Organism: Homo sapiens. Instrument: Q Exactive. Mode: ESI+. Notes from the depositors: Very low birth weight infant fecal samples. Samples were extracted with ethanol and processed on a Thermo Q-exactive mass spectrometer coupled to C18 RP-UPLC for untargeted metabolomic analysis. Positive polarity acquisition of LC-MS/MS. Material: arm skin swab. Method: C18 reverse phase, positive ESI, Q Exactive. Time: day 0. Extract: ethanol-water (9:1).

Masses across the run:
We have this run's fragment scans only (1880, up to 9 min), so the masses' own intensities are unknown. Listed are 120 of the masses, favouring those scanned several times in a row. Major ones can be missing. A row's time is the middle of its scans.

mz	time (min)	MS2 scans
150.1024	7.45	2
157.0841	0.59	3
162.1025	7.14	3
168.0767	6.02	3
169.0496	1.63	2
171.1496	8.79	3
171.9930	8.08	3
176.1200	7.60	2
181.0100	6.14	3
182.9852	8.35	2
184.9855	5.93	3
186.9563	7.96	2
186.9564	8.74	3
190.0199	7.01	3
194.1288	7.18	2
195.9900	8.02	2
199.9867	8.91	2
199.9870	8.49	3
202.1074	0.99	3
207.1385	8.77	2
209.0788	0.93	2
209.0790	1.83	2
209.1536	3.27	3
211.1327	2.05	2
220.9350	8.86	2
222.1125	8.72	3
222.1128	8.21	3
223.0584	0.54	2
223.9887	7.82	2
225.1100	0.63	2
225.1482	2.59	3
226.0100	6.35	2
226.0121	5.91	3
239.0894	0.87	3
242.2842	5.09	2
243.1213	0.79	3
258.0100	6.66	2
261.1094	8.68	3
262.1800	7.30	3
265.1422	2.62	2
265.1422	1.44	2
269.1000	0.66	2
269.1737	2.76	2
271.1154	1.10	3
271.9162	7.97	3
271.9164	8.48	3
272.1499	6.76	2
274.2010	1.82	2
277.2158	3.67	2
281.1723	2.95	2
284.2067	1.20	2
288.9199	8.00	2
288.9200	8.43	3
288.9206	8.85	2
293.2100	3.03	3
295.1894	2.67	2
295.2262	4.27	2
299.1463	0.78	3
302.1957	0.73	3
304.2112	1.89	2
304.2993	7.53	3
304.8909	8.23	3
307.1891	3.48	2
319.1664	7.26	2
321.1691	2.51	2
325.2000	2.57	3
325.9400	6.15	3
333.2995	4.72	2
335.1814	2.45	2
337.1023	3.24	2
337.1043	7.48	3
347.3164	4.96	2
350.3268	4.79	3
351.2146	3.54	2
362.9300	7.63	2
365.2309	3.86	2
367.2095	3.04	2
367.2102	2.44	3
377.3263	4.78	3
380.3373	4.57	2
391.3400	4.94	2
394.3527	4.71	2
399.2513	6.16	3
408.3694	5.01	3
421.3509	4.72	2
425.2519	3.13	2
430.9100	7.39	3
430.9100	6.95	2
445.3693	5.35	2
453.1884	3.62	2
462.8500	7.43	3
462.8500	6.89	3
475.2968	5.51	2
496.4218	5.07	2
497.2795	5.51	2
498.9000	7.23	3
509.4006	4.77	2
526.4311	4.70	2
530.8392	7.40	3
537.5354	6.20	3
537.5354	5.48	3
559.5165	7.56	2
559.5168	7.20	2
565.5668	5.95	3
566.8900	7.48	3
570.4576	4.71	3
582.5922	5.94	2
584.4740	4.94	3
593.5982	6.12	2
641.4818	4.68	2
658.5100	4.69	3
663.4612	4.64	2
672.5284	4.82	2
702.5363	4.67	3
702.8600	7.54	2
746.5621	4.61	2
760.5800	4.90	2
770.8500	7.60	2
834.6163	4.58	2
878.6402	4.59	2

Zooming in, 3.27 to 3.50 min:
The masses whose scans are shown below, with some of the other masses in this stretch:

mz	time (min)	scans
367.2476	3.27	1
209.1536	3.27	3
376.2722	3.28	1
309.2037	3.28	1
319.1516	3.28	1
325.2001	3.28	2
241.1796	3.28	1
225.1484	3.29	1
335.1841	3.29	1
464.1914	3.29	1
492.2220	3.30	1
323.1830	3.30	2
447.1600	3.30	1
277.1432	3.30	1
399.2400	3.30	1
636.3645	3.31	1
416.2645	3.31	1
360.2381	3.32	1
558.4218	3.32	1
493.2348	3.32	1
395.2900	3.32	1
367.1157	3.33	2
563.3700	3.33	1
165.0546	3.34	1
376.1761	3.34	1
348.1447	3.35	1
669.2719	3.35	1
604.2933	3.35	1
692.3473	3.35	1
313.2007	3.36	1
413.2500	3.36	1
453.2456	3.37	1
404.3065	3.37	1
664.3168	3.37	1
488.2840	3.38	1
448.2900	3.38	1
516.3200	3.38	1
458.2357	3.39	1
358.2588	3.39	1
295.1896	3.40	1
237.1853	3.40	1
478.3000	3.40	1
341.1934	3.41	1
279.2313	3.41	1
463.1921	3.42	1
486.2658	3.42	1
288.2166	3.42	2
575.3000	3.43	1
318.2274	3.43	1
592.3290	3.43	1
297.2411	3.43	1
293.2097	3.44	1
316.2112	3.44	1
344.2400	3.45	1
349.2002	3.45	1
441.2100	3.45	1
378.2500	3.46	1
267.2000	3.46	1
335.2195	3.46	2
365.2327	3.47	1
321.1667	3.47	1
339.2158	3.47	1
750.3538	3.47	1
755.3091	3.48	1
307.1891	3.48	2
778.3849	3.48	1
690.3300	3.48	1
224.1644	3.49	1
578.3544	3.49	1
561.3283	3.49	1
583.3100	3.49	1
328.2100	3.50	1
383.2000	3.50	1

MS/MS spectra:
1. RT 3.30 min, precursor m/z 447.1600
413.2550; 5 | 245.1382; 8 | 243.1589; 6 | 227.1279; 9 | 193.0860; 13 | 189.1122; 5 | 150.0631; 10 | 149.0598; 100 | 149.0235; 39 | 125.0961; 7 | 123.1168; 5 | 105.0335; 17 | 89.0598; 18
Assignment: Tentative formulas, best first: C18H27N2O11+ 0.20. Low-mass fragments fit 89.0598 C4H9O2+.

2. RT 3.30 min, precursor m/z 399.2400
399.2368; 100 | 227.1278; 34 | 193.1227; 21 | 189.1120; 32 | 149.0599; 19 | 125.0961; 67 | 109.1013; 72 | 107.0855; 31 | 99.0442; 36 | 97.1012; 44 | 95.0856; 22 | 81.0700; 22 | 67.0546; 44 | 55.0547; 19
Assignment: Likely formula C21H34O7 ([M+H]+, ion C21H35O7+). Estimated probability 0.86.
Peak assignments:
- m/z 399.2368 precursor
- m/z 227.1278 C12H19O4+
- m/z 193.1227 C12H17O2+
- m/z 189.1120 C9H17O4+
- m/z 149.0599 C9H9O2+
- m/z 125.0961 C8H13O+
- m/z 109.1013 C8H13+
- m/z 107.0855 C8H11+
- m/z 99.0442 C5H7O2+
- m/z 97.1012 C7H13+
- m/z 95.0856 C7H11+
- m/z 81.0700 C6H9+
- m/z 67.0546 C5H7+
- m/z 55.0547 C4H7+

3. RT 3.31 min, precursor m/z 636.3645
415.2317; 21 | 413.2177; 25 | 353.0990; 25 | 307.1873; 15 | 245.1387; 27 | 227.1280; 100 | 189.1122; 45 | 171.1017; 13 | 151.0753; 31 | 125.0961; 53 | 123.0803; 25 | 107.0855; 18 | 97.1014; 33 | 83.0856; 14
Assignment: Tentative composition C30H54NO13+.
Peak assignments:
- m/z 415.2317 C21H35O8+
- m/z 413.2177 C21H33O8+
- m/z 245.1387 C12H21O5+
- m/z 227.1280 C12H19O4+
- m/z 189.1122 C9H17O4+
- m/z 171.1017 C9H15O3+
- m/z 151.0753 C9H11O2+
- m/z 125.0961 C8H13O+
- m/z 123.0803 C8H11O+
- m/z 107.0855 C8H11+
- m/z 97.1014 C7H13+
- m/z 83.0856 C6H11+

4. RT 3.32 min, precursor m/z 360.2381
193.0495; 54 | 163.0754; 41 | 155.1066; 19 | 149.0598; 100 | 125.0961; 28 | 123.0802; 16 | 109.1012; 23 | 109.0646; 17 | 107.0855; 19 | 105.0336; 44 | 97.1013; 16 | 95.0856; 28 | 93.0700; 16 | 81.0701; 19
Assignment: Likely formula C18H30O6 ([M+NH4]+, ion C18H34NO6+). Estimated probability 0.81.
Peak assignments:
- m/z 193.0495 C10H9O4+
- m/z 163.0754 C10H11O2+
- m/z 155.1066 C9H15O2+
- m/z 149.0598 C9H9O2+
- m/z 125.0961 C8H13O+
- m/z 123.0802 C8H11O+
- m/z 109.1012 C8H13+
- m/z 109.0646 C7H9O+
- m/z 107.0855 C8H11+
- m/z 105.0336 C7H5O+
- m/z 97.1013 C7H13+
- m/z 95.0856 C7H11+
- m/z 93.0700 C7H9+
- m/z 81.0701 C6H9+

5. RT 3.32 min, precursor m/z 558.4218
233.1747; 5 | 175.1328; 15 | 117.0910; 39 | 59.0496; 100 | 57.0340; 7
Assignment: Likely PPG (9), CC(O)COC(C)COC(C)COC(C)COC(C)COC(C)COC(C)COC(C)COC(C)CO (C27H56O10, [M+NH4]+). Estimated probability 0.89.
Possible structures for C27H56O10 [M+NH4]+ (probability):
- 0.89 PPG (9), CC(O)COC(C)COC(C)COC(C)COC(C)COC(C)COC(C)COC(C)COC(C)CO
- 0.11 something else
Peak assignments:
- m/z 233.1747 C12H25O4+
- m/z 175.1328 C9H19O3+
- m/z 117.0910 C6H13O2+
- m/z 59.0496 C3H7O+
- m/z 57.0340 C3H5O+

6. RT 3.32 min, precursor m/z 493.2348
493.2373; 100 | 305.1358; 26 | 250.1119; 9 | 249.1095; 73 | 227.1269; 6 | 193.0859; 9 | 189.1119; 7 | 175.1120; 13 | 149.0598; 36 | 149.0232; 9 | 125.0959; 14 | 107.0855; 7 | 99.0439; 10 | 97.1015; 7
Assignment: Low-mass fragments fit 107.0855 C8H11+, 97.1015 C7H13+.

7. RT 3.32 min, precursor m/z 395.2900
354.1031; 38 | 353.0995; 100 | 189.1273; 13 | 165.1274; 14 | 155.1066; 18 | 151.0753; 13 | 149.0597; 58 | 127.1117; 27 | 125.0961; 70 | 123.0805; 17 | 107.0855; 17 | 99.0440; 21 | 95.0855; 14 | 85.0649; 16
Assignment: Low-mass fragments fit 107.0855 C8H11+, 95.0855 C7H11+.

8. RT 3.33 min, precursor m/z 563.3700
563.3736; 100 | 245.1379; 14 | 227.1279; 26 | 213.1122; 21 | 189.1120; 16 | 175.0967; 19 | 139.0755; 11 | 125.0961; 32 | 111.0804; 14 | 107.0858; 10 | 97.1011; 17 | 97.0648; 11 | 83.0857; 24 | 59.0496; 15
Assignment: Tentative formulas, best first: C31H51N2O7+ 0.16. Low-mass fragments fit 107.0858 C8H11+, 97.1011 C7H13+, 83.0857 C6H11+, 59.0496 C3H7O+.

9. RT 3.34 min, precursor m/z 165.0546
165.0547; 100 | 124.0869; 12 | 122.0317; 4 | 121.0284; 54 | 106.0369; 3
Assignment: Tentative composition C9H9O3+. Estimated probability 0.67.
Peak assignments:
- m/z 165.0547 precursor
- m/z 121.0284 C7H5O2+ (C2H4O lost)

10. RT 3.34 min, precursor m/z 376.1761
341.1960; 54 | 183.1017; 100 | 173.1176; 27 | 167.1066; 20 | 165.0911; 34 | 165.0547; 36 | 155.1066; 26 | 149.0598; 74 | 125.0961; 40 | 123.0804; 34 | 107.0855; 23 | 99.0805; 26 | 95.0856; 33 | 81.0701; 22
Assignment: Tentative composition C20H26NO6+. This scan alone may not settle the call. Estimated probability 0.79.
Peak assignments:
- m/z 183.1017 C10H15O3+
- m/z 173.1176 C9H17O3+
- m/z 167.1066 C10H15O2+
- m/z 165.0911 C10H13O2+
- m/z 165.0547 C9H9O3+
- m/z 155.1066 C9H15O2+
- m/z 149.0598 C9H9O2+
- m/z 125.0961 C8H13O+
- m/z 123.0804 C8H11O+
- m/z 107.0855 C8H11+
- m/z 99.0805 C6H11O+
- m/z 95.0856 C7H11+
- m/z 81.0701 C6H9+

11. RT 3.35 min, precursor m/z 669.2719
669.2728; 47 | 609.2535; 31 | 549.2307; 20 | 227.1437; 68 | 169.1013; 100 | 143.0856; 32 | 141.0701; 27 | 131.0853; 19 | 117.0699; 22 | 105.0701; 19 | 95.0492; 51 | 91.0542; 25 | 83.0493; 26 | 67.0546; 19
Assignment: Composition C30H46NaO15+; not identified further. Another ion of the same compound would help confirm this. Estimated probability 0.93.
Peak assignments:
- m/z 669.2728 precursor
- m/z 227.1437 C16H19O+
- m/z 169.1013 C13H13+
- m/z 143.0856 C11H11+
- m/z 141.0701 C11H9+
- m/z 131.0853 C10H11+
- m/z 117.0699 C9H9+
- m/z 105.0701 C8H9+
- m/z 95.0492 C6H7O+
- m/z 91.0542 C7H7+
- m/z 83.0493 C5H7O+
- m/z 67.0546 C5H7+

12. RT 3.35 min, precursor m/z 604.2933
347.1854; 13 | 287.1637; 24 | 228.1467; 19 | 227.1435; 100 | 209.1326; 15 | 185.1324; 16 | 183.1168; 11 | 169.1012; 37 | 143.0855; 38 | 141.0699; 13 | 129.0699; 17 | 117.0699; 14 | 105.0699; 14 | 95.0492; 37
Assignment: Likely formula C28H42O13 ([M+NH4]+, ion C28H46NO13+). This scan alone may not settle the call. Estimated probability 0.85.
Peak assignments:
- m/z 347.1854 C20H27O5+
- m/z 287.1637 C18H23O3+
- m/z 227.1435 C16H19O+
- m/z 209.1326 C16H17+
- m/z 185.1324 C14H17+
- m/z 183.1168 C14H15+
- m/z 169.1012 C13H13+
- m/z 143.0855 C11H11+
- m/z 141.0699 C11H9+
- m/z 129.0699 C10H9+
- m/z 117.0699 C9H9+
- m/z 105.0699 C8H9+
- m/z 95.0492 C6H7O+

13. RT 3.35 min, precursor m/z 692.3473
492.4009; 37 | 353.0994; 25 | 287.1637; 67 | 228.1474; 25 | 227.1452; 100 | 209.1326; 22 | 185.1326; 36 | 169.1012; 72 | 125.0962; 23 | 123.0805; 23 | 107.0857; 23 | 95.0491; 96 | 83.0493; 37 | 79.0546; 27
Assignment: Low-mass fragments fit 169.1012 C13H13+, 107.0857 C8H11+, 79.0546 C6H7+.

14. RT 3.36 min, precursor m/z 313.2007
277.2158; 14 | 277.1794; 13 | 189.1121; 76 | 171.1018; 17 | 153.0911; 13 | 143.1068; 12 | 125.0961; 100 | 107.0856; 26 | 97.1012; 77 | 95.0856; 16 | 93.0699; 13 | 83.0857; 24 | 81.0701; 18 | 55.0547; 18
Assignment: Tentative composition C17H29O5+. Estimated probability 0.88.
Peak assignments:
- m/z 277.1794 C17H25O3+ (2 H2O lost)
- m/z 189.1121 C9H17O4+
- m/z 171.1018 C9H15O3+
- m/z 153.0911 C9H13O2+
- m/z 143.1068 C8H15O2+
- m/z 125.0961 C8H13O+
- m/z 107.0856 C8H11+
- m/z 97.1012 C7H13+
- m/z 95.0856 C7H11+
- m/z 93.0699 C7H9+
- m/z 83.0857 C6H11+
- m/z 81.0701 C6H9+
- m/z 55.0547 C4H7+

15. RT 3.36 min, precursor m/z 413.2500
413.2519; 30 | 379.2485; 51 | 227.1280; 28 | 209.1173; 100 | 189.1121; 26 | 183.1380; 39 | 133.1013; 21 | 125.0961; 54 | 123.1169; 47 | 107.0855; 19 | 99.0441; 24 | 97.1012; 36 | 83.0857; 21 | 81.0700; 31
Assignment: Low-mass fragments fit 133.1013 C10H13+, 123.1169 C9H15+, 107.0855 C8H11+, 97.1012 C7H13+, 83.0857 C6H11+, 81.0700 C6H9+.

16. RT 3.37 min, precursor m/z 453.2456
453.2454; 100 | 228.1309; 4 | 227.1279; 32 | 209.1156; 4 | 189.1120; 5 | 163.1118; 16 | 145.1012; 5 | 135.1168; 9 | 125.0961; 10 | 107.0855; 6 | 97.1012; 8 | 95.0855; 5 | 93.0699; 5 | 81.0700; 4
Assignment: Tentative composition C24H37O8+. Another ion of the same compound would help confirm this. Estimated probability 0.74.
Peak assignments:
- m/z 453.2454 precursor
- m/z 227.1279 C12H19O4+
- m/z 189.1120 C9H17O4+
- m/z 163.1118 C11H15O+
- m/z 145.1012 C11H13+
- m/z 135.1168 C10H15+
- m/z 125.0961 C8H13O+
- m/z 107.0855 C8H11+
- m/z 97.1012 C7H13+
- m/z 95.0855 C7H11+
- m/z 93.0699 C7H9+
- m/z 81.0700 C6H9+

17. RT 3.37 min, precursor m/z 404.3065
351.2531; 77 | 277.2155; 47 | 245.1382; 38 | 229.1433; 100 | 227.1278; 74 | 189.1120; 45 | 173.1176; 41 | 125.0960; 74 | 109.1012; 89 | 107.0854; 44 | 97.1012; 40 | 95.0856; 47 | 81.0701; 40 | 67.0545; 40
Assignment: Low-mass fragments fit 109.1012 C8H13+, 107.0854 C8H11+, 97.1012 C7H13+, 95.0856 C7H11+, 81.0701 C6H9+, 67.0545 C5H7+.

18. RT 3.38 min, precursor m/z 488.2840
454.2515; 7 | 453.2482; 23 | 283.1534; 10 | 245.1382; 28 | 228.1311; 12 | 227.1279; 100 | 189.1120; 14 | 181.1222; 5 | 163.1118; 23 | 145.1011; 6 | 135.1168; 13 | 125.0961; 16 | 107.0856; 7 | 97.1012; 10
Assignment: Tentative composition C24H42NO9+. Another ion of the same compound would help confirm this. Estimated probability 0.66.
Peak assignments:
- m/z 453.2482 C24H37O8+ (H2O + NH3 lost)
- m/z 283.1534 C15H23O5+
- m/z 245.1382 C12H21O5+
- m/z 227.1279 C12H19O4+
- m/z 189.1120 C9H17O4+
- m/z 181.1222 C11H17O2+
- m/z 163.1118 C11H15O+
- m/z 145.1011 C11H13+
- m/z 135.1168 C10H15+
- m/z 125.0961 C8H13O+
- m/z 107.0856 C8H11+
- m/z 97.1012 C7H13+

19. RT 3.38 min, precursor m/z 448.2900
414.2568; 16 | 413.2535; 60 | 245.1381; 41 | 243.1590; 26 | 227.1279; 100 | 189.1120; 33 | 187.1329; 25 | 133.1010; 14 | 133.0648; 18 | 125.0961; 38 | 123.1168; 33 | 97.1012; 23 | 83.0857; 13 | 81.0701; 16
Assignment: Tentative composition C22H42NO8+.
Peak assignments:
- m/z 413.2535 C22H37O7+ (H2O + NH3 lost)
- m/z 245.1381 C12H21O5+
- m/z 243.1590 C13H23O4+
- m/z 227.1279 C12H19O4+
- m/z 189.1120 C9H17O4+
- m/z 187.1329 C10H19O3+
- m/z 133.1010 C10H13+
- m/z 133.0648 C9H9O+
- m/z 125.0961 C8H13O+
- m/z 123.1168 C9H15+
- m/z 97.1012 C7H13+
- m/z 83.0857 C6H11+
- m/z 81.0701 C6H9+

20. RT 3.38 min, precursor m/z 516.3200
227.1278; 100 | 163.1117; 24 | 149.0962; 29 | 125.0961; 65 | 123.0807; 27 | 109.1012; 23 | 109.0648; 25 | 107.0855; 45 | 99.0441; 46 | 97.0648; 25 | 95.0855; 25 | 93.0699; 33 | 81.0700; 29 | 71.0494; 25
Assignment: Tentative composition C26H46NO9+. Estimated probability 0.51.
Possible structures for C26H42O9 [M+NH4]+ (probability):
- 0.43 Pseudomonic acid D, CC(=CC(=O)OCCCCC=CCCC(=O)O)CC1OCC(CC2OC2C(C)C(C)O)C(O)C1O
- 0.57 something else
Peak assignments:
- m/z 227.1278 C12H19O4+
- m/z 163.1117 C11H15O+
- m/z 149.0962 C10H13O+
- m/z 125.0961 C8H13O+
- m/z 123.0807 C8H11O+
- m/z 109.1012 C8H13+
- m/z 109.0648 C7H9O+
- m/z 107.0855 C8H11+
- m/z 99.0441 C5H7O2+
- m/z 97.0648 C6H9O+
- m/z 95.0855 C7H11+
- m/z 93.0699 C7H9+
- m/z 81.0700 C6H9+
- m/z 71.0494 C4H7O+

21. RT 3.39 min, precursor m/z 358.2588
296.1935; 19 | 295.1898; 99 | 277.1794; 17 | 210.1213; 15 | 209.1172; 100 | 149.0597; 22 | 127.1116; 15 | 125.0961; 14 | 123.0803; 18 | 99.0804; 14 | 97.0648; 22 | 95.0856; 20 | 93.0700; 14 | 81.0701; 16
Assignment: Tentative composition C19H36NO5+. This scan alone may not settle the call. Estimated probability 0.89.
Peak assignments:
- m/z 295.1898 C17H27O4+
- m/z 277.1794 C17H25O3+
- m/z 149.0597 C9H9O2+
- m/z 127.1116 C8H15O+
- m/z 125.0961 C8H13O+
- m/z 123.0803 C8H11O+
- m/z 99.0804 C6H11O+
- m/z 97.0648 C6H9O+
- m/z 95.0856 C7H11+
- m/z 93.0700 C7H9+
- m/z 81.0701 C6H9+

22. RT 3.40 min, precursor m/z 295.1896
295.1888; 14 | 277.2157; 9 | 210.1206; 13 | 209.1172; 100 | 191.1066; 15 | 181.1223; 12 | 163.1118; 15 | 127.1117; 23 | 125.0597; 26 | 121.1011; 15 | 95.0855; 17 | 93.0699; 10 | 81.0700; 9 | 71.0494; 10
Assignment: Likely formula C17H26O4 ([M+H]+, ion C17H27O4+). Estimated probability 0.87.
Peak assignments:
- m/z 295.1888 precursor
- m/z 209.1172 C12H17O3+ (C5H10O lost)
- m/z 191.1066 C12H15O2+
- m/z 181.1223 C11H17O2+
- m/z 163.1118 C11H15O+
- m/z 127.1117 C8H15O+
- m/z 125.0597 C7H9O2+
- m/z 121.1011 C9H13+
- m/z 95.0855 C7H11+
- m/z 93.0699 C7H9+
- m/z 81.0700 C6H9+
- m/z 71.0494 C4H7O+

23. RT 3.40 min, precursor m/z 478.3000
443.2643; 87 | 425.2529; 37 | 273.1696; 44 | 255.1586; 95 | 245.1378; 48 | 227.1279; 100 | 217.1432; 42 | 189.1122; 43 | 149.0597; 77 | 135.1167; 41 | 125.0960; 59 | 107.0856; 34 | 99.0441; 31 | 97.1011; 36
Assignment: Tentative composition C23H44NO9+.
Peak assignments:
- m/z 443.2643 C23H39O8+ (H2O + NH3 lost)
- m/z 425.2529 C23H37O7+ (2 H2O + NH3 lost)
- m/z 273.1696 C14H25O5+
- m/z 255.1586 C14H23O4+
- m/z 245.1378 C12H21O5+
- m/z 227.1279 C12H19O4+
- m/z 217.1432 C11H21O4+
- m/z 189.1122 C9H17O4+
- m/z 149.0597 C9H9O2+
- m/z 135.1167 C10H15+
- m/z 125.0960 C8H13O+
- m/z 107.0856 C8H11+
- m/z 99.0441 C5H7O2+
- m/z 97.1011 C7H13+

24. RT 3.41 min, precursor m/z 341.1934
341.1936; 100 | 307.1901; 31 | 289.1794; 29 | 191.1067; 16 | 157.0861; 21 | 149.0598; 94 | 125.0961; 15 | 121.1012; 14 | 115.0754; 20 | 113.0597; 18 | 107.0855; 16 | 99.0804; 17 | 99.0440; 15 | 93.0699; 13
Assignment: Tentative composition C18H29O6+. This scan alone may not settle the call. Estimated probability 0.83.
Peak assignments:
- m/z 341.1936 precursor
- m/z 191.1067 C12H15O2+
- m/z 157.0861 C8H13O3+
- m/z 149.0598 C9H9O2+
- m/z 125.0961 C8H13O+
- m/z 121.1012 C9H13+
- m/z 115.0754 C6H11O2+
- m/z 113.0597 C6H9O2+
- m/z 107.0855 C8H11+
- m/z 99.0804 C6H11O+
- m/z 99.0440 C5H7O2+
- m/z 93.0699 C7H9+

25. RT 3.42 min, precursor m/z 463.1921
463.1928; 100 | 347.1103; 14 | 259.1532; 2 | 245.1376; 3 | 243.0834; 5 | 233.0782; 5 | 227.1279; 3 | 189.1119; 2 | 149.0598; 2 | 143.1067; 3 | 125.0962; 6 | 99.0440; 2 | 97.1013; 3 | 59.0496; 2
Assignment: Tentative composition C22H32NaO9+. This scan alone may not settle the call. Estimated probability 0.88.
Peak assignments:
- m/z 463.1928 precursor
- m/z 347.1103 C16H20NaO7+
- m/z 245.1376 C12H21O5+
- m/z 243.0834 C9H16NaO6+
- m/z 233.0782 C11H14NaO4+
- m/z 227.1279 C12H19O4+
- m/z 189.1119 C9H17O4+
- m/z 149.0598 C9H9O2+
- m/z 143.1067 C8H15O2+
- m/z 125.0962 C8H13O+
- m/z 99.0440 C5H7O2+
- m/z 97.1013 C7H13+
- m/z 59.0496 C3H7O+

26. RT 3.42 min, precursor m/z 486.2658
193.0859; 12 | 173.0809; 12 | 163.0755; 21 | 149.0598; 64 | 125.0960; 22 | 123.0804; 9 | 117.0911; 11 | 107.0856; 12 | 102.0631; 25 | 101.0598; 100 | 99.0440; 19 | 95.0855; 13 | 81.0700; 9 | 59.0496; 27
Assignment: Tentative formulas, best first: C31H36NO4+ 0.10. Low-mass fragments fit 107.0856 C8H11+, 95.0855 C7H11+, 81.0700 C6H9+, 59.0496 C3H7O+.

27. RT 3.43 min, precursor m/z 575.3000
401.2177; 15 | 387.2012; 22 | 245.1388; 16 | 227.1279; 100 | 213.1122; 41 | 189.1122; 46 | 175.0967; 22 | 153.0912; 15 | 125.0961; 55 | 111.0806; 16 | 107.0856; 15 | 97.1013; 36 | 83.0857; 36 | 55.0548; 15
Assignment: Low-mass fragments fit 107.0856 C8H11+, 97.1013 C7H13+, 83.0857 C6H11+, 55.0548 C4H7+.

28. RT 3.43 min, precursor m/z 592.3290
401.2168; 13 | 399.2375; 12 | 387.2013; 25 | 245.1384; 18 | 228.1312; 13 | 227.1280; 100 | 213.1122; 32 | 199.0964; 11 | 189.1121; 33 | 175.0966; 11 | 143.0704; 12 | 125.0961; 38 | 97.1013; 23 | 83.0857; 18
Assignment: Tentative composition C28H50NO12+.
Peak assignments:
- m/z 401.2168 C20H33O8+
- m/z 399.2375 C21H35O7+
- m/z 387.2013 C19H31O8+
- m/z 245.1384 C12H21O5+
- m/z 227.1280 C12H19O4+
- m/z 213.1122 C11H17O4+
- m/z 199.0964 C10H15O4+
- m/z 189.1121 C9H17O4+
- m/z 175.0966 C8H15O4+
- m/z 143.0704 C7H11O3+
- m/z 125.0961 C8H13O+
- m/z 97.1013 C7H13+
- m/z 83.0857 C6H11+

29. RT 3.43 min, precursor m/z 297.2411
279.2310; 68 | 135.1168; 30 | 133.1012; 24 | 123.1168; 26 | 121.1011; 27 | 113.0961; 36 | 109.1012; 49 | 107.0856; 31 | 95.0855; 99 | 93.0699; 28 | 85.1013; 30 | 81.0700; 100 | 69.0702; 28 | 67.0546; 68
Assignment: Tentative composition C18H33O3+. This scan alone may not settle the call. Estimated probability 0.90.
Peak assignments:
- m/z 279.2310 C18H31O2+ (H2O lost)
- m/z 135.1168 C10H15+
- m/z 133.1012 C10H13+
- m/z 123.1168 C9H15+
- m/z 121.1011 C9H13+
- m/z 113.0961 C7H13O+
- m/z 109.1012 C8H13+
- m/z 107.0856 C8H11+
- m/z 95.0855 C7H11+
- m/z 93.0699 C7H9+
- m/z 85.1013 C6H13+
- m/z 81.0700 C6H9+
- m/z 69.0702 C5H9+
- m/z 67.0546 C5H7+

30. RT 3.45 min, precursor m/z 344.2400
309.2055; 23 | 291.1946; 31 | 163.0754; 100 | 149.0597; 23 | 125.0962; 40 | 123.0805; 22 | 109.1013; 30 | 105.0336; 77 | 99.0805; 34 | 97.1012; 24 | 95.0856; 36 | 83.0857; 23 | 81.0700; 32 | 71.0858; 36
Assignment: Low-mass fragments fit 109.1013 C8H13+, 97.1012 C7H13+, 95.0856 C7H11+, 83.0857 C6H11+, 81.0700 C6H9+, 71.0858 C5H11+.

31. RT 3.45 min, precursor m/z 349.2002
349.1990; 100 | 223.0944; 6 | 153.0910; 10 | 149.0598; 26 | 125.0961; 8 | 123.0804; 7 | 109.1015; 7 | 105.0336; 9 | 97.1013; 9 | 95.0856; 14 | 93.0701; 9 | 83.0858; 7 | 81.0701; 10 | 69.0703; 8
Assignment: Tentative composition C20H29O5+. This scan alone may not settle the call. Estimated probability 0.80.
Peak assignments:
- m/z 349.1990 precursor
- m/z 153.0910 C9H13O2+
- m/z 149.0598 C9H9O2+
- m/z 125.0961 C8H13O+
- m/z 123.0804 C8H11O+
- m/z 109.1015 C8H13+
- m/z 105.0336 C7H5O+
- m/z 97.1013 C7H13+
- m/z 95.0856 C7H11+
- m/z 93.0701 C7H9+
- m/z 83.0858 C6H11+
- m/z 81.0701 C6H9+
- m/z 69.0703 C5H9+

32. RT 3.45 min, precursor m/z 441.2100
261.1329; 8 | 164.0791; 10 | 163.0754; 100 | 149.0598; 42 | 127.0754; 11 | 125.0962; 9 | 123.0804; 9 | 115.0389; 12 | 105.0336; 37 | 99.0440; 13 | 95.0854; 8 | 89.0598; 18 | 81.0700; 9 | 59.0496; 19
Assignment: Tentative composition C22H33O9+. Estimated probability 0.64.
Peak assignments:
- m/z 261.1329 C12H21O6+
- m/z 163.0754 C10H11O2+
- m/z 149.0598 C9H9O2+
- m/z 127.0754 C7H11O2+
- m/z 125.0962 C8H13O+
- m/z 123.0804 C8H11O+
- m/z 115.0389 C5H7O3+
- m/z 105.0336 C7H5O+
- m/z 99.0440 C5H7O2+
- m/z 95.0854 C7H11+
- m/z 89.0598 C4H9O2+
- m/z 81.0700 C6H9+
- m/z 59.0496 C3H7O+

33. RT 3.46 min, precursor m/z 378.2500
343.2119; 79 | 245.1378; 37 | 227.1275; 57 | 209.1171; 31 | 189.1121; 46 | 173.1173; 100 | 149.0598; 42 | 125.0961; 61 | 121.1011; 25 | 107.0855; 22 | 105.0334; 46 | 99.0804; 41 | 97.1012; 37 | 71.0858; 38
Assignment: Tentative composition C18H36NO7+. Estimated probability 0.70.
Peak assignments:
- m/z 343.2119 C18H31O6+ (H2O + NH3 lost)
- m/z 245.1378 C12H21O5+
- m/z 189.1121 C9H17O4+
- m/z 173.1173 C9H17O3+
- m/z 149.0598 C9H9O2+
- m/z 125.0961 C8H13O+
- m/z 121.1011 C9H13+
- m/z 107.0855 C8H11+
- m/z 105.0334 C7H5O+
- m/z 99.0804 C6H11O+
- m/z 97.1012 C7H13+
- m/z 71.0858 C5H11+

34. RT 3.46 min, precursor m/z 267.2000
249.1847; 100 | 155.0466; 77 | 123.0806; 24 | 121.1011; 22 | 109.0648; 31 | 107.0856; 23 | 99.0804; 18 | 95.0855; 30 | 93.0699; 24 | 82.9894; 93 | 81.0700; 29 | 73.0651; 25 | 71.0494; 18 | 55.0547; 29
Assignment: Low-mass fragments fit 55.0547 C4H7+.

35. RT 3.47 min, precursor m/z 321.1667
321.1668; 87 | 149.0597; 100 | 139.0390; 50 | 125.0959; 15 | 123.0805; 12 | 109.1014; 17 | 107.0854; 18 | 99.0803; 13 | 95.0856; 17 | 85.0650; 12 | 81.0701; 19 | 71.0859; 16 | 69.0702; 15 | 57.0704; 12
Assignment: Likely formula C16H26O5 ([M+Na]+, ion C16H26NaO5+). Another ion of the same compound would help confirm this. Estimated probability 0.91.
Peak assignments:
- m/z 321.1668 precursor
- m/z 149.0597 C9H9O2+
- m/z 139.0390 C7H7O3+
- m/z 125.0959 C8H13O+
- m/z 123.0805 C8H11O+
- m/z 109.1014 C8H13+
- m/z 107.0854 C8H11+
- m/z 99.0803 C6H11O+
- m/z 95.0856 C7H11+
- m/z 85.0650 C5H9O+
- m/z 81.0701 C6H9+
- m/z 71.0859 C5H11+
- m/z 69.0702 C5H9+
- m/z 57.0704 C4H9+

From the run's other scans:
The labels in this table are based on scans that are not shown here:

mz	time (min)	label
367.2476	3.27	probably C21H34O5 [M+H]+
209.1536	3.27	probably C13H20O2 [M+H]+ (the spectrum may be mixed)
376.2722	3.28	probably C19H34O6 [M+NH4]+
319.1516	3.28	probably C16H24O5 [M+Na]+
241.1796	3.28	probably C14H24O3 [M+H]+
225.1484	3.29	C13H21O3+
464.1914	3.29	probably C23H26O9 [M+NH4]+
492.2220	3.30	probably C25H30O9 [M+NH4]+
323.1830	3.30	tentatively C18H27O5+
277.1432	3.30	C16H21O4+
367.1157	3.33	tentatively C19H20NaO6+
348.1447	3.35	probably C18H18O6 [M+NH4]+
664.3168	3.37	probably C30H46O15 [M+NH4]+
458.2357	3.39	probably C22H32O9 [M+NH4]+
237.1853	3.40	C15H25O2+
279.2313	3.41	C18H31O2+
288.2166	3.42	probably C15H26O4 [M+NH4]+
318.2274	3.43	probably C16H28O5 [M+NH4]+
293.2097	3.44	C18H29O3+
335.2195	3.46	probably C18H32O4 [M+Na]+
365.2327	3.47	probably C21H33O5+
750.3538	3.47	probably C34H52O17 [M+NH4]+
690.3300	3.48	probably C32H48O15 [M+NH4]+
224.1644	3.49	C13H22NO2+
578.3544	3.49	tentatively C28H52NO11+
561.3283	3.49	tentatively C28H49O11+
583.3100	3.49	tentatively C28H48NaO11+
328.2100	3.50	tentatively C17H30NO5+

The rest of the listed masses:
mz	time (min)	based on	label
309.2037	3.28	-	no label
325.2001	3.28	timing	probably [M+H-H2O]+ of the molecule that gives 360.2381 (C18H30O6)
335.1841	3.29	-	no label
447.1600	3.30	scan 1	no label
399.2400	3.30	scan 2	probably C21H34O7 [M+H]+
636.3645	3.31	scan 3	tentatively C30H54NO13+
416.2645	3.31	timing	probably [M+NH4]+ of the molecule that gives 399.2400 (C21H34O7)
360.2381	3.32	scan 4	probably C18H30O6 [M+NH4]+
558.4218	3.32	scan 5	likely PPG (9), C27H56O10 [M+NH4]+, usually a lab contaminant
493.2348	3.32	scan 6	no label
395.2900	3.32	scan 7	no label
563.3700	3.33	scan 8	no label
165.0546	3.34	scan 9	tentatively C9H9O3+
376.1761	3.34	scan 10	tentatively C20H26NO6+
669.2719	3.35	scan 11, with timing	probably [M+Na]+ of the molecule that gives 664.3168 (C30H46O15)
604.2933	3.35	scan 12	probably C28H42O13 [M+NH4]+
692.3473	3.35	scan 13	no label
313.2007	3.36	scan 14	tentatively C17H29O5+
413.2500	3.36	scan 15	no label
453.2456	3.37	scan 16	tentatively C24H37O8+
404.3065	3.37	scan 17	no label
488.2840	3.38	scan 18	tentatively C24H42NO9+
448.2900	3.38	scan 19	tentatively C22H42NO8+
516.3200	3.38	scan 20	tentatively C26H46NO9+
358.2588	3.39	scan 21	tentatively C19H36NO5+
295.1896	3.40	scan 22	probably C17H26O4 [M+H]+
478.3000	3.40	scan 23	tentatively C23H44NO9+
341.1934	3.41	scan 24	tentatively C18H29O6+
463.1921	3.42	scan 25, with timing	probably [M+Na]+ of the molecule that gives 458.2357 (C22H32O9)
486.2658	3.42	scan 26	no label
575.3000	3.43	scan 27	no label
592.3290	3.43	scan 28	tentatively C28H50NO12+
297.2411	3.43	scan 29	tentatively C18H33O3+
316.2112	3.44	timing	probably [M+NH4]+ of the molecule that gives 321.1667 (C16H26O5)
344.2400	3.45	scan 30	no label
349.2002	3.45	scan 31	tentatively C20H29O5+
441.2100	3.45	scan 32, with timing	probably [M+H]+ of the molecule that gives 458.2357 (C22H32O9)
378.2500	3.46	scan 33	tentatively C18H36NO7+
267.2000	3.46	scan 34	no label
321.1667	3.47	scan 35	probably C16H26O5 [M+Na]+
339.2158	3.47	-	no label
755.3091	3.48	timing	probably [M+Na]+ of the molecule that gives 750.3538 (C34H52O17)
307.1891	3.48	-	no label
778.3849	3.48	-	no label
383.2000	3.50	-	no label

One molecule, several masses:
- At 3.30 min, 2 masses probably come from one molecule, C21H34O7: 399.2400 [M+H]+ and 416.2645 [M+NH4]+.
- At 3.32 min, 2 masses probably come from one molecule, C18H30O6: 360.2381 [M+NH4]+ and 325.2001 [M+H-H2O]+.
- At 3.37 min, 2 masses probably come from one molecule, C30H46O15: 664.3168 [M+NH4]+ and 669.2719 [M+Na]+.
- At 3.39 min, 3 masses probably come from one molecule, C22H32O9: 458.2357 [M+NH4]+, 441.2100 [M+H]+ and 463.1921 [M+Na]+.
- At 3.47 min, 2 masses probably come from one molecule, C16H26O5: 321.1667 [M+Na]+ and 316.2112 [M+NH4]+.
- At 3.47 min, 2 masses probably come from one molecule, C34H52O17: 750.3538 [M+NH4]+ and 755.3091 [M+Na]+.